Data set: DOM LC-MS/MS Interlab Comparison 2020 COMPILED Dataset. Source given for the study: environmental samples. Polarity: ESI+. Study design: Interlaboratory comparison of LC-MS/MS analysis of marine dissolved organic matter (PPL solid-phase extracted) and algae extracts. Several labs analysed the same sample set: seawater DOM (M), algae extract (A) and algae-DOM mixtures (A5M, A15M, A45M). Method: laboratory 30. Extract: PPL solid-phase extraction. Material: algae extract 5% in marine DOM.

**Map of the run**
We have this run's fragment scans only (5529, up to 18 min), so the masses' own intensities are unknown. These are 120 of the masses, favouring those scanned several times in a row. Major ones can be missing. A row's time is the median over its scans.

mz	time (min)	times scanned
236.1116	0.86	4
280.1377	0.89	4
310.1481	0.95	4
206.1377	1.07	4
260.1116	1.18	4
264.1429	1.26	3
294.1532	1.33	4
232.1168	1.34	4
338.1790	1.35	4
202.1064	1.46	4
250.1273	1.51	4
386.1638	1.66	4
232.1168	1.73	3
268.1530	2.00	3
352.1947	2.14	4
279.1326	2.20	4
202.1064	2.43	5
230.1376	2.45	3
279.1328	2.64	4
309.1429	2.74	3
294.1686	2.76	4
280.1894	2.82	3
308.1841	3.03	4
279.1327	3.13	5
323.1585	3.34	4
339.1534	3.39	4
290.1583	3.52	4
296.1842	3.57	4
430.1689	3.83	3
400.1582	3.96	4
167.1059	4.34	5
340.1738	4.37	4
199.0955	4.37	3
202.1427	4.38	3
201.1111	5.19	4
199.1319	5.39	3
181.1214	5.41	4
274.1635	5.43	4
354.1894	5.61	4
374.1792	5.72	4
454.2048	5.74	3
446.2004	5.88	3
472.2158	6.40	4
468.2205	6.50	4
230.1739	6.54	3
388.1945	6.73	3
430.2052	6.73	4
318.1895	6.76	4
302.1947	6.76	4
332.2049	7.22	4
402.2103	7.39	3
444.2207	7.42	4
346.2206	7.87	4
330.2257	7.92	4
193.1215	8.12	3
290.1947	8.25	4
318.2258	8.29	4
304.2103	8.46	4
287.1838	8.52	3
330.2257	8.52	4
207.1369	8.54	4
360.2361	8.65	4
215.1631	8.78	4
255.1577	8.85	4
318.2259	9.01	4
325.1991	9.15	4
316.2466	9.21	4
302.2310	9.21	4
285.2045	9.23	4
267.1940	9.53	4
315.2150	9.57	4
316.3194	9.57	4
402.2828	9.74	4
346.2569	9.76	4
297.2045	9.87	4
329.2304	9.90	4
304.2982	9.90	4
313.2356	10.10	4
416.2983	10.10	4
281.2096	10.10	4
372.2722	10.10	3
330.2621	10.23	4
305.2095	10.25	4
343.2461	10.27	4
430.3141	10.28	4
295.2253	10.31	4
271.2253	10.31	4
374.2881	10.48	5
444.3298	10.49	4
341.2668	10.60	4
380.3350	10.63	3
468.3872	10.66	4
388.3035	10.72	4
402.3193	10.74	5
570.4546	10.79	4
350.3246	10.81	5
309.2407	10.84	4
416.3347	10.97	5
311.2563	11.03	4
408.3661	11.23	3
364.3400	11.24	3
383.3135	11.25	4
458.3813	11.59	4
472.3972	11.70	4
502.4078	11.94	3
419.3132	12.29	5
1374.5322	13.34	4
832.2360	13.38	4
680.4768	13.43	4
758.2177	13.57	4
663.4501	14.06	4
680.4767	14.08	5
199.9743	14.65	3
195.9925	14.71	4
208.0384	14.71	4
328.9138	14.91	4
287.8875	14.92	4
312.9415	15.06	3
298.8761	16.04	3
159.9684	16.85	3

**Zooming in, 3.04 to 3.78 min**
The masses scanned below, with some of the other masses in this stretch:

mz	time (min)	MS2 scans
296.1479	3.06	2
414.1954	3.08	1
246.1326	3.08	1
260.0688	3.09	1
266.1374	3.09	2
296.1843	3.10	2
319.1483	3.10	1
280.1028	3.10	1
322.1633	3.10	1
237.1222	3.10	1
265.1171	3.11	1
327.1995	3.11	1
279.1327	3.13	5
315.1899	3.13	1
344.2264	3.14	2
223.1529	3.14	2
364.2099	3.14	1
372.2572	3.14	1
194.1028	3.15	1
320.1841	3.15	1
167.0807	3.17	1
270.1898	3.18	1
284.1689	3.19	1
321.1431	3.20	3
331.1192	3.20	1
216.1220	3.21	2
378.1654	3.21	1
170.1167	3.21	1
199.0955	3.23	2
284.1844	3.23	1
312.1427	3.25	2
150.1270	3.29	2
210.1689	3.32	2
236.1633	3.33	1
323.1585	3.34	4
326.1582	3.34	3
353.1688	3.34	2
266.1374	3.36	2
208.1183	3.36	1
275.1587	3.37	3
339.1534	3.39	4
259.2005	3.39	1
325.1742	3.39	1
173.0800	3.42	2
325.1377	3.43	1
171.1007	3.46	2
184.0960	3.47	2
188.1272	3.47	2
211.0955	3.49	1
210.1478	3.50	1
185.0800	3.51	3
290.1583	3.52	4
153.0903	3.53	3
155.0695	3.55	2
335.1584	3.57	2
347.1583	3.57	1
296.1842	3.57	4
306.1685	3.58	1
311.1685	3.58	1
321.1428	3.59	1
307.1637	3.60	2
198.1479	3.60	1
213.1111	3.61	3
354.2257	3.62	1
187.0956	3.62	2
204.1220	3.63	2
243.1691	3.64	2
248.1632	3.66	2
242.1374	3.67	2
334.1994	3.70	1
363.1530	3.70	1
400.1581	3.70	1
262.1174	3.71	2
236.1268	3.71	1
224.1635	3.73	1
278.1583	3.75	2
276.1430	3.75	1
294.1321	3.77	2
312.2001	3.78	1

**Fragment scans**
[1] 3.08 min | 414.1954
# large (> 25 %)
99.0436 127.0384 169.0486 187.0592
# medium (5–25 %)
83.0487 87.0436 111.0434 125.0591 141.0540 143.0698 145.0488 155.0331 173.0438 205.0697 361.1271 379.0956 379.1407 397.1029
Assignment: C16H32NO11+; most likely C16H28O11 as [M+NH4]+. No structure assigned. (p = 0.95).
Peak assignments: 83.0487 = C5H7O+; 87.0436 = C4H7O2+; 99.0436 = C5H7O2+; 111.0434 = C6H7O2+; 125.0591 = C7H9O2+; 127.0384 = C6H7O3+; 141.0540 = C7H9O3+; 143.0698 = C7H11O3+; 145.0488 = C6H9O4+; 155.0331 = C7H7O4+; 169.0486 = C8H9O4+; 173.0438 = C7H9O5+; 187.0592 = C8H11O5+; 205.0697 = C8H13O6+

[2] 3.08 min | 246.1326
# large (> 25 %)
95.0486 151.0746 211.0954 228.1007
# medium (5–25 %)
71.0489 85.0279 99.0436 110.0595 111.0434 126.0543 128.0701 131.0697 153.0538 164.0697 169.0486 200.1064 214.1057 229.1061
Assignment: The ion is C11H20NO5+. (p = 0.99).
Peak assignments: 71.0489 = C4H7O+; 85.0279 = C4H5O2+; 95.0486 = C6H7O+; 99.0436 = C5H7O2+; 111.0434 = C6H7O2+; 131.0697 = C6H11O3+; 151.0746 = C9H11O2+; 153.0538 = C8H9O3+; 164.0697 = C9H10NO2+; 169.0486 = C8H9O4+; 211.0954 = C11H15O4+ (loss of H2O + NH3); 214.1057 = C10H16NO4+ (loss of CH4O)

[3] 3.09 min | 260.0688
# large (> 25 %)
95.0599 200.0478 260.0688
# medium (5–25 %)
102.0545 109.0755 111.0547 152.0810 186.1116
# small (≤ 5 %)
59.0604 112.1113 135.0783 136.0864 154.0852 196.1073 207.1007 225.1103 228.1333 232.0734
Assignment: C9H14N3O4S+; most likely C9H13N3O4S as [M+H]+. No structure assigned. (p = 0.94). Class: Carboxylic acids and derivatives.
Peak assignments: 59.0604 = C2H7N2+; 95.0599 = C5H7N2+; 102.0545 = C4H8NO2+; 109.0755 = C6H9N2+; 111.0547 = C5H7N2O+; 112.1113 = C7H14N+; 136.0864 = C7H10N3+; 152.0810 = C7H10N3O+; 196.1073 = C9H14N3O2+ (loss of O2S); 200.0478 = C7H10N3O2S+ (loss of C2H4O2); 232.0734 = C8H14N3O3S+ (loss of CO); 260.0688 = precursor

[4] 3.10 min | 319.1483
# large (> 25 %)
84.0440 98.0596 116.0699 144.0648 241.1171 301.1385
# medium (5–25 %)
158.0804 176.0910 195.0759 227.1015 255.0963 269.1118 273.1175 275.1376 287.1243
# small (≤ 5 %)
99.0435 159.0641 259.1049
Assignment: C13H23N2O7+; most likely C13H22N2O7 as [M+H]+. No structure assigned. (p = 0.98). Class: Carboxylic acids and derivatives.
Peak assignments: 84.0440 = C4H6NO+; 98.0596 = C5H8NO+; 116.0699 = C5H10NO2+; 144.0648 = C6H10NO3+; 158.0804 = C7H12NO3+; 159.0641 = C7H11O4+; 176.0910 = C7H14NO4+; 227.1015 = C10H15N2O4+ (loss of C3H8O3); 241.1171 = C11H17N2O4+ (loss of C2H6O3); 255.0963 = C11H15N2O5+; 269.1118 = C12H17N2O5+; 301.1385 = C13H21N2O6+ (loss of H2O)
Ranked candidates for C13H22N2O7 [M+H]+: COC(=O)CCC(N)C(=O)NC(CCC(=O)OC)C(=O)OC: 27%; COC(=O)CCC(NC(=O)CCC(N)C(=O)OC)C(=O)OC: 6%; other: 67%

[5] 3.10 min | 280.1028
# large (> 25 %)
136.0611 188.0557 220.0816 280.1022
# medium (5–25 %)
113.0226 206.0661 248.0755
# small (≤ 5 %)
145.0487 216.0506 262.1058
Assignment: C11H14N5O4+; most likely C11H13N5O4 as [M+H]+. No structure assigned. (p = 0.97).
Peak assignments: 113.0226 = C5H5O3+; 136.0611 = C5H6N5+; 188.0557 = C8H6N5O+ (loss of C3H8O3); 206.0661 = C8H8N5O2+ (loss of C3H6O2); 220.0816 = C9H10N5O2+ (loss of C2H4O2); 280.1022 = precursor
Ranked candidates for C11H13N5O4 [M+H]+: COC(=O)CC(Nc1ncnc2nc[nH]c12)C(=O)OC (in silico): 17%; other: 83%

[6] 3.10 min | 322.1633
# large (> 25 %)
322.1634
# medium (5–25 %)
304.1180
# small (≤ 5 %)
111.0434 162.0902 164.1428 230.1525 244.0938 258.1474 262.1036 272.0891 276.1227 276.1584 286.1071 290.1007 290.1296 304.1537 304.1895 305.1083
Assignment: C17H24NO5+; most likely C17H23NO5 as [M+H]+. No structure assigned.

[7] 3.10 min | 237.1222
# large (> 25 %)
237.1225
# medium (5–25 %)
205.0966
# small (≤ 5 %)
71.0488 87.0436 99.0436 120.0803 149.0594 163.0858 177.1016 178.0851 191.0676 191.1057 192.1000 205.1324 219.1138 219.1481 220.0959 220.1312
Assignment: Best ion formula, uncertain: C12H17N2O3+. (p = 0.81).
Peak assignments: 71.0488 = C4H7O+; 87.0436 = C4H7O2+; 99.0436 = C5H7O2+; 120.0803 = C8H10N+; 149.0594 = C9H9O2+ (loss of C3H8N2O); 163.0858 = C9H11N2O+ (loss of C3H6O2); 177.1016 = C10H13N2O+ (loss of C2H4O2); 178.0851 = C10H12NO2+ (loss of C2H5NO); 192.1000 = C11H14NO2+ (loss of CH3NO); 205.0966 = C11H13N2O2+ (loss of CH4O); 220.0959 = C12H14NO3+ (loss of NH3); 237.1225 = precursor

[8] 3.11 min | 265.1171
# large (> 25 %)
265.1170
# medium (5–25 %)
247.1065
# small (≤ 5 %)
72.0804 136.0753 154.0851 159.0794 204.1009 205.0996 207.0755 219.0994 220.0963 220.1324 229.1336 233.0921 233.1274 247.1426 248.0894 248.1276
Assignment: The ion is C13H17N2O4+. (p = 0.99).
Peak assignments: 72.0804 = C4H10N+; 136.0753 = C8H10NO+; 154.0851 = C8H12NO2+; 159.0794 = C11H11O+; 204.1009 = C12H14NO2+ (loss of CH3NO2); 207.0755 = C10H11N2O3+ (loss of C3H6O); 220.0963 = C12H14NO3+ (loss of CH3NO); 247.1065 = C13H15N2O3+ (loss of H2O); 248.0894 = C13H14NO4+ (loss of NH3); 265.1170 = precursor

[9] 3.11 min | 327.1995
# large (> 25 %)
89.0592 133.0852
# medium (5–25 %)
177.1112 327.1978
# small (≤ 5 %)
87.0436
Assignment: The ion is C14H31O8+. (p = 1.00).
Peak assignments: 89.0592 = C4H9O2+; 133.0852 = C6H13O3+; 177.1112 = C8H17O4+; 327.1978 = precursor

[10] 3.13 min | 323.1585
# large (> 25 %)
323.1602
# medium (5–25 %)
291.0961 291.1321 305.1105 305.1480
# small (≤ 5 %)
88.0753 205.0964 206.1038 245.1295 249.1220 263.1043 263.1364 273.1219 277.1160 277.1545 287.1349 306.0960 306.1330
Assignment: Best ion formula, uncertain: C16H23N2O5+. (p = 0.81).
Peak assignments: 88.0753 = C4H10NO+; 205.0964 = C11H13N2O2+; 206.1038 = C11H14N2O2+•; 249.1220 = C13H17N2O3+ (loss of C3H6O2); 273.1219 = C15H17N2O3+; 277.1160 = C14H17N2O4+ (loss of C2H6O); 291.1321 = C15H19N2O4+ (loss of CH4O); 305.1480 = C16H21N2O4+ (loss of H2O); 323.1602 = precursor

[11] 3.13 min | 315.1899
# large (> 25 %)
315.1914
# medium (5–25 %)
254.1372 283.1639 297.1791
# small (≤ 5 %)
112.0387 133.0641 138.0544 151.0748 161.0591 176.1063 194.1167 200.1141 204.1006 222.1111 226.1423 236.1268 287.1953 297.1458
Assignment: Formula C15H26N2O5 ([M+H]+), rings plus double bonds: 4. No structure assigned.
Peak assignments: 112.0387 = C5H6NO2+; 133.0641 = C9H9O+; 138.0544 = C7H8NO2+; 151.0748 = C9H11O2+; 161.0591 = C10H9O2+; 194.1167 = C11H16NO2+; 204.1006 = C12H14NO2+; 222.1111 = C12H16NO3+; 226.1423 = C12H20NO3+ (loss of C3H7NO2); 236.1268 = C13H18NO3+; 254.1372 = C13H20NO4+ (loss of C2H7NO); 283.1639 = C14H23N2O4+ (loss of CH4O); 287.1953 = C14H27N2O4+ (loss of CO); 297.1791 = C15H25N2O4+ (loss of H2O); 315.1914 = precursor

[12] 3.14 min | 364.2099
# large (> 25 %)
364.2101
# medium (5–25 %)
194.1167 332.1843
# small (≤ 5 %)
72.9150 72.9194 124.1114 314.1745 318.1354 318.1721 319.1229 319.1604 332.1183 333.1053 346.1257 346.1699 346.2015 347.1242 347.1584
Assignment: C20H30NO5+; most likely C20H29NO5 as [M+H]+. No structure assigned. (p = 0.80).
Peak assignments: 124.1114 = C8H14N+; 194.1167 = C11H16NO2+; 332.1843 = C19H26NO4+ (loss of CH4O); 364.2101 = precursor

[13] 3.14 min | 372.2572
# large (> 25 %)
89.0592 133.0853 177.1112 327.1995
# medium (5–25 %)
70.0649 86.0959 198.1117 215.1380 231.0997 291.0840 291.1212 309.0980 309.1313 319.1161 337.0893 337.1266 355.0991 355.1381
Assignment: C16H38NO8+; most likely C16H34O8 as [M+NH4]+. No structure assigned. (p = 0.92). Class: Organooxygen compounds.
Peak assignments: 89.0592 = C4H9O2+; 133.0853 = C6H13O3+; 177.1112 = C8H17O4+; 198.1117 = C10H16NO3+; 327.1995 = C14H31O8+ (loss of C2H7N)
Ranked candidates for C16H34O8 [M+NH4]+: CCOCCOCCOCCOCCOCCOCCOCCO: 20%; other: 80%

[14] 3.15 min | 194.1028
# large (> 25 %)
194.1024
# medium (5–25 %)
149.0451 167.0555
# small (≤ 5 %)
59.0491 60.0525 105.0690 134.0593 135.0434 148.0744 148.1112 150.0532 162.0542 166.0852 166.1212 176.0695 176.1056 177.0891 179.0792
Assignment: Best ion formula, uncertain: C8H12N5O+.

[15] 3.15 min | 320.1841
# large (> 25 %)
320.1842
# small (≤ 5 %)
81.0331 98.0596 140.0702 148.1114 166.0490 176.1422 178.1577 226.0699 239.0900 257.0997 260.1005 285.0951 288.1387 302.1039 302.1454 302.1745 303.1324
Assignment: Best ion formula, uncertain: C18H26NO4+. (p = 0.87).
Peak assignments: 81.0331 = C5H5O+; 98.0596 = C5H8NO+; 140.0702 = C7H10NO2+; 148.1114 = C10H14N+; 166.0490 = C8H8NO3+; 176.1422 = C12H18N+; 178.1577 = C12H20N+; 320.1842 = precursor

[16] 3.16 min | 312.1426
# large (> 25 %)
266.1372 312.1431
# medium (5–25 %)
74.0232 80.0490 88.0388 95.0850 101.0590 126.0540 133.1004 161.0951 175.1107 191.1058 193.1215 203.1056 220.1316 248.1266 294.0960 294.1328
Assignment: C15H22NO6+; most likely C15H21NO6 as [M+H]+. No structure assigned. (p = 0.96). Class: Carboxylic acids and derivatives.
Peak assignments: 74.0232 = C2H4NO2+; 80.0490 = C5H6N+; 88.0388 = C3H6NO2+; 95.0850 = C7H11+; 101.0590 = C5H9O2+; 126.0540 = C6H8NO2+; 133.1004 = C10H13+; 161.0951 = C11H13O+; 175.1107 = C12H15O+; 191.1058 = C12H15O2+; 193.1215 = C12H17O2+; 203.1056 = C13H15O2+; 220.1316 = C13H18NO2+ (loss of C2H4O4); 248.1266 = C14H18NO3+ (loss of CH2O2 + H2O); 266.1372 = C14H20NO4+ (loss of CH2O2); 294.1328 = C15H20NO5+ (loss of H2O); 312.1431 = precursor
Ranked candidates for C15H21NO6 [M+H]+: Domoic acid, CC(=CC=CC(C)C(=O)O)C1CNC(C(=O)O)C1CC(=O)O: 40%; other: 60%

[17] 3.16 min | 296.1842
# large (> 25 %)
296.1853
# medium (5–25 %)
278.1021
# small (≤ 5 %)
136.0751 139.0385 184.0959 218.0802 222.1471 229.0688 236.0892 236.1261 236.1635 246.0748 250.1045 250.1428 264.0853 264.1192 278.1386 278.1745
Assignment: Best ion formula, uncertain: C16H26NO4+.

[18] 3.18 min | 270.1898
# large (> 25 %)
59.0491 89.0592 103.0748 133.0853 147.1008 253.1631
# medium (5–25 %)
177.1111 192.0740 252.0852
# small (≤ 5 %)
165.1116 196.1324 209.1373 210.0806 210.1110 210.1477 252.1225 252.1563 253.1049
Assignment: [M+NH4]+ of C11H24O6; best candidate, uncertain: 2,5,8,11,14-Pentaoxahexadecan-16-ol, COCCOCCOCCOCCOCCO. (p = 0.64).
Peak assignments: 59.0491 = C3H7O+; 89.0592 = C4H9O2+; 103.0748 = C5H11O2+; 133.0853 = C6H13O3+; 147.1008 = C7H15O3+; 177.1111 = C8H17O4+; 253.1631 = C11H25O6+ (loss of NH3)
Ranked candidates for C11H24O6 [M+NH4]+: 2,5,8,11,14-Pentaoxahexadecan-16-ol, COCCOCCOCCOCCOCCO: 64%; other: 36%

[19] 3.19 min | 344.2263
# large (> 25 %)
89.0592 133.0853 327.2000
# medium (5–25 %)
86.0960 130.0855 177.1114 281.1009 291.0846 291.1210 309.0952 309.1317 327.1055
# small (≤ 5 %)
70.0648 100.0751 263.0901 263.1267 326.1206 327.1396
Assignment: [M+NH4]+ of C14H30O8; probably heptaethylene glycol, OCCOCCOCCOCCOCCOCCOCCO or a near isomer. (p = 0.88).
Peak assignments: 89.0592 = C4H9O2+; 133.0853 = C6H13O3+; 177.1114 = C8H17O4+; 327.2000 = C14H31O8+ (loss of NH3)
Ranked candidates for C14H30O8 [M+NH4]+: heptaethylene glycol, OCCOCCOCCOCCOCCOCCOCCO: 14%; other: 86%

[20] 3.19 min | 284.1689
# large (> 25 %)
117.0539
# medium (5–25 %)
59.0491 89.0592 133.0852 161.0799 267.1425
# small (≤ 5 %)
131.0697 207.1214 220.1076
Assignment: [M+NH4]+ of C11H22O7; best candidate, uncertain: COC(=O)COCCOCCOCCOCCO. (p = 0.69).
Peak assignments: 59.0491 = C3H7O+; 89.0592 = C4H9O2+; 117.0539 = C5H9O3+; 133.0852 = C6H13O3+; 267.1425 = C11H23O7+ (loss of NH3)
Ranked candidates for C11H22O7 [M+NH4]+: COC(=O)COCCOCCOCCOCCO: 69%; other: 31%

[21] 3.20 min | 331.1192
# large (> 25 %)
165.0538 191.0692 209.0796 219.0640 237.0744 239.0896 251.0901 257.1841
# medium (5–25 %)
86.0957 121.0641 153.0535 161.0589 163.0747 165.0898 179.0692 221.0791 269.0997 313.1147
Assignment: Likely calcium adduct ion: CaC17H23O4+. (p = 0.51)

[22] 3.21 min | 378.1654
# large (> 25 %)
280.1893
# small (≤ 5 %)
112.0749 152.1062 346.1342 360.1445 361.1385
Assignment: Neutral losses: H3PO4 to 280.1893. Formula candidates: C17H29ClNO6+ 0.09.

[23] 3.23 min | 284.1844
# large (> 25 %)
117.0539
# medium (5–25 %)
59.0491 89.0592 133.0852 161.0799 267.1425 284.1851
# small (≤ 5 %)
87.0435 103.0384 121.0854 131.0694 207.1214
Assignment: Best ion formula, uncertain: C15H26NO4+. (p = 0.70).
Peak assignments: 59.0491 = C3H7O+; 117.0539 = C5H9O3+; 161.0799 = C7H13O4+; 284.1851 = precursor

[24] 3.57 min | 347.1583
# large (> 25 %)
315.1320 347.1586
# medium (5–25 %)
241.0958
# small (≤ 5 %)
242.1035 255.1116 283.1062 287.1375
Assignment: The ion is C18H23N2O5+. (p = 1.00).
Peak assignments: 241.0958 = C14H13N2O2+; 283.1062 = C16H15N2O3+; 315.1320 = C17H19N2O4+ (loss of CH4O); 347.1586 = precursor

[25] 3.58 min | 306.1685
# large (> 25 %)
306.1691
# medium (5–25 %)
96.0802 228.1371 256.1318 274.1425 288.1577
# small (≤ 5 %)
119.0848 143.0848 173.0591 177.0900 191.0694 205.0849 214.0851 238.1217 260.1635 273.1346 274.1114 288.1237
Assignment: C17H24NO4+; most likely C17H23NO4 as [M+H]+. No structure assigned. (p = 0.90).
Peak assignments: 96.0802 = C6H10N+; 119.0848 = C9H11+; 143.0848 = C11H11+; 173.0591 = C11H9O2+; 177.0900 = C11H13O2+; 191.0694 = C11H11O3+; 205.0849 = C12H13O3+; 228.1371 = C15H18NO+ (loss of C2H6O3); 238.1217 = C16H16NO+; 256.1318 = C16H18NO2+; 260.1635 = C16H22NO2+ (loss of CH2O2); 274.1425 = C16H20NO3+ (loss of CH4O); 288.1577 = C17H22NO3+ (loss of H2O); 306.1691 = precursor
Ranked candidates for C17H23NO4 [M+H]+: COC1CC=C2CCN3CCCC4(O)COC(=O)C=C4C23C1: 10%; COC1CC=C2CCN3CCCC4(CO)OC(=O)C=C4C23C1: 6%; CCC1=CC2CC3(OC(=O)C=C13)C1CCC(C(OC)OC)N21: 4%; COC(=O)CCC1CC2=CC(=O)OC23CC1N1CCCCC13 (in silico): 3%; other: 77%

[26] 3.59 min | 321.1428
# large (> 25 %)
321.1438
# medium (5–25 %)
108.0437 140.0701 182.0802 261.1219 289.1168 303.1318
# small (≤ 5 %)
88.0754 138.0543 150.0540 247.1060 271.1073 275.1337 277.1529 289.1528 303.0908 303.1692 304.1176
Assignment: The ion is C16H21N2O5+. (p = 0.99).
Peak assignments: 88.0754 = C4H10NO+; 108.0437 = C6H6NO+; 138.0543 = C7H8NO2+; 140.0701 = C7H10NO2+; 150.0540 = C8H8NO2+; 182.0802 = C9H12NO3+; 247.1060 = C13H15N2O3+ (loss of C3H6O2); 261.1219 = C14H17N2O3+ (loss of C2H4O2); 277.1529 = C15H21N2O3+ (loss of CO2); 289.1168 = C15H17N2O4+ (loss of CH4O); 303.1318 = C16H19N2O4+ (loss of H2O); 321.1438 = precursor

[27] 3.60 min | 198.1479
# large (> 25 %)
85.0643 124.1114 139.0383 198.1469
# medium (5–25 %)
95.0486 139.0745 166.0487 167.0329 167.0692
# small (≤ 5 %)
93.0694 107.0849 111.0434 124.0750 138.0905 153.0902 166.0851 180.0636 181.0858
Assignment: The ion is C11H20NO2+. (p = 0.98).
Peak assignments: 85.0643 = C5H9O+; 95.0486 = C6H7O+; 111.0434 = C6H7O2+ (loss of C5H13N); 124.1114 = C8H14N+ (loss of C3H6O2); 139.0745 = C8H11O2+ (loss of C3H9N); 198.1469 = precursor

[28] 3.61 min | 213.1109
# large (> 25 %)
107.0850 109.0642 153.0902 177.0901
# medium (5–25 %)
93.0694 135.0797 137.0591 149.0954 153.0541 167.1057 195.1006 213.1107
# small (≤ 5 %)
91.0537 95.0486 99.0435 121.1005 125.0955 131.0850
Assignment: The ion is C11H17O4+. (p = 1.00).
Peak assignments: 93.0694 = C7H9+; 95.0486 = C6H7O+; 107.0850 = C8H11+; 109.0642 = C7H9O+; 125.0955 = C8H13O+ (loss of C3H4O3); 135.0797 = C9H11O+ (loss of C2H6O3); 137.0591 = C8H9O2+ (loss of C3H8O2); 149.0954 = C10H13O+ (loss of CH2O2 + H2O); 153.0541 = C8H9O3+ (loss of C3H8O); 153.0902 = C9H13O2+ (loss of C2H4O2); 167.1057 = C10H15O2+ (loss of CH2O2); 177.0901 = C11H13O2+ (loss of 2 H2O); 195.1006 = C11H15O3+ (loss of H2O); 213.1107 = precursor

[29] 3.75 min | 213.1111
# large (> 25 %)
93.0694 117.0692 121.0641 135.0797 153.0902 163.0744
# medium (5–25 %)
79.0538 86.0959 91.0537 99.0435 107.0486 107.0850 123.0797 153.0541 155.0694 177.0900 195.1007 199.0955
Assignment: The ion is C11H17O4+. (p = 1.00).
Peak assignments: 79.0538 = C6H7+; 91.0537 = C7H7+; 93.0694 = C7H9+; 99.0435 = C5H7O2+; 107.0486 = C7H7O+; 107.0850 = C8H11+; 117.0692 = C9H9+; 121.0641 = C8H9O+ (loss of C3H8O3); 123.0797 = C8H11O+ (loss of C3H6O3); 135.0797 = C9H11O+ (loss of C2H6O3); 153.0541 = C8H9O3+ (loss of C3H8O); 153.0902 = C9H13O2+ (loss of C2H4O2); 155.0694 = C8H11O3+ (loss of C3H6O); 163.0744 = C10H11O2+; 177.0900 = C11H13O2+ (loss of 2 H2O); 195.1007 = C11H15O3+ (loss of H2O); 199.0955 = C10H15O4+ (loss of CH2)

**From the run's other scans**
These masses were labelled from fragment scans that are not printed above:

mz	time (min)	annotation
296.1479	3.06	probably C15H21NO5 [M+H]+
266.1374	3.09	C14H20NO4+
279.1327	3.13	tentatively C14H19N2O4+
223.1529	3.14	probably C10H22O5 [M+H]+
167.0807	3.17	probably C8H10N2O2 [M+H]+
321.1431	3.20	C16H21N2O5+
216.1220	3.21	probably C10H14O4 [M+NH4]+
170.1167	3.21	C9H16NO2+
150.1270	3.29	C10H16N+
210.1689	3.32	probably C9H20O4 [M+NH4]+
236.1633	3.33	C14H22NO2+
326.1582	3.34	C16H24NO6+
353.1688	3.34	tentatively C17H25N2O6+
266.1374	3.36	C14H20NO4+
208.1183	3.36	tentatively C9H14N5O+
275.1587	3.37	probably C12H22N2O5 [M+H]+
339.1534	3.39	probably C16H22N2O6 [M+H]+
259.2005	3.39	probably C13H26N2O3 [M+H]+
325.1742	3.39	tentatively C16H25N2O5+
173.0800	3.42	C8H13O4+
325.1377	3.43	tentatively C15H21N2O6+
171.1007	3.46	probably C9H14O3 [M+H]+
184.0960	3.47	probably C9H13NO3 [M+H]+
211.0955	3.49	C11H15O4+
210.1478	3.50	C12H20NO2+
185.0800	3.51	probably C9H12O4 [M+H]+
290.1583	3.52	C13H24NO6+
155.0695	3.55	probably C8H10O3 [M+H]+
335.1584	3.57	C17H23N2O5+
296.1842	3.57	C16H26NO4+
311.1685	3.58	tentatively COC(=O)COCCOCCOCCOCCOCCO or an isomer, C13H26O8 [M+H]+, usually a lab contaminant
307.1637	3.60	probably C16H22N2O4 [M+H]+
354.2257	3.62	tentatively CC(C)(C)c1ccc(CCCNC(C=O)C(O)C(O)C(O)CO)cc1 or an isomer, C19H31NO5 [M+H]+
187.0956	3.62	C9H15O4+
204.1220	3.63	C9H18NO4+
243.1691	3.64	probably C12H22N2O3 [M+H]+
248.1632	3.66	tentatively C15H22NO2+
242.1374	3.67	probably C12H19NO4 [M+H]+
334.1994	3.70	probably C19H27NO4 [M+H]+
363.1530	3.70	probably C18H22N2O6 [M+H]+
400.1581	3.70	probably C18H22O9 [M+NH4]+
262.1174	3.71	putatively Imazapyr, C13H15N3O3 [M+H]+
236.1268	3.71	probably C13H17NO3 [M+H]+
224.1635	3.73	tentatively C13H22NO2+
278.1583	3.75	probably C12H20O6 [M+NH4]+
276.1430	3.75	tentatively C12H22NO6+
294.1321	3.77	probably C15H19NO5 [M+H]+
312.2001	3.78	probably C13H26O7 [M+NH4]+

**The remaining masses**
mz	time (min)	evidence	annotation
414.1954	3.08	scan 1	probably C16H28O11 [M+NH4]+
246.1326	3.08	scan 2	C11H20NO5+
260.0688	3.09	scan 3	probably C9H13N3O4S [M+H]+
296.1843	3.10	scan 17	tentatively C16H26NO4+
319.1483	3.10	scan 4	probably C13H22N2O7 [M+H]+
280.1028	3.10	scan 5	probably C11H13N5O4 [M+H]+
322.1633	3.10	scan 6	probably C17H23NO5 [M+H]+
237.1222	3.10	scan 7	tentatively C12H17N2O3+
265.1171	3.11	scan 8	C13H17N2O4+
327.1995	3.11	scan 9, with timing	probably [M+H]+ of the molecule that gives 344.2264 (likely heptaethylene glycol or an isomer), usually a lab contaminant
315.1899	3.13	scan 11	probably C15H26N2O5 [M+H]+
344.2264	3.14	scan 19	likely heptaethylene glycol or an isomer, C14H30O8 [M+NH4]+, usually a lab contaminant
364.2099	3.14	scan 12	probably C20H29NO5 [M+H]+
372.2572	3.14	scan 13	probably C16H34O8 [M+NH4]+
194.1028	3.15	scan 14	tentatively C8H12N5O+
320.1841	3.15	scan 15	tentatively C18H26NO4+
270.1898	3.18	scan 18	tentatively 2,5,8,11,14-Pentaoxahexadecan-16-ol, C11H24O6 [M+NH4]+, usually a lab contaminant
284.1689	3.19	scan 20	tentatively COC(=O)COCCOCCOCCOCCO, C11H22O7 [M+NH4]+, usually a lab contaminant
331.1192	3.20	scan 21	probably a calcium adduct ion
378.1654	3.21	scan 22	unknown
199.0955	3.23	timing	probably [M+H]+ of the molecule that gives 216.1220 (C10H14O4)
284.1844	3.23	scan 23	tentatively C15H26NO4+
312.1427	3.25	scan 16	probably C15H21NO6 [M+H]+
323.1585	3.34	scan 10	tentatively C16H23N2O5+
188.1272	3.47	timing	probably [M+NH4]+ of the molecule that gives 171.1007 (C9H14O3)
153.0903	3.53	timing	probably [M+H-H2O]+ of the molecule that gives 171.1007 (C9H14O3)
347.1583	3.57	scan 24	C18H23N2O5+
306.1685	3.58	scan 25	probably C17H23NO4 [M+H]+
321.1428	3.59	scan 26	C16H21N2O5+
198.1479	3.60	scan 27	C11H20NO2+
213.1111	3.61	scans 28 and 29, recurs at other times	C11H17O4+ (perhaps background, or a peak's tail)

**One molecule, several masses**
- At 3.14 min, 2 masses probably come from one molecule, likely heptaethylene glycol or an isomer (C14H30O8), usually a lab contaminant: 344.2264 [M+NH4]+ and 327.1995 [M+H]+.
- At 3.21 min, 2 masses probably come from one molecule, C10H14O4: 216.1220 [M+NH4]+ and 199.0955 [M+H]+.
- At 3.46 min, 3 masses probably come from one molecule, C9H14O3: 171.1007 [M+H]+, 188.1272 [M+NH4]+ and 153.0903 [M+H-H2O]+.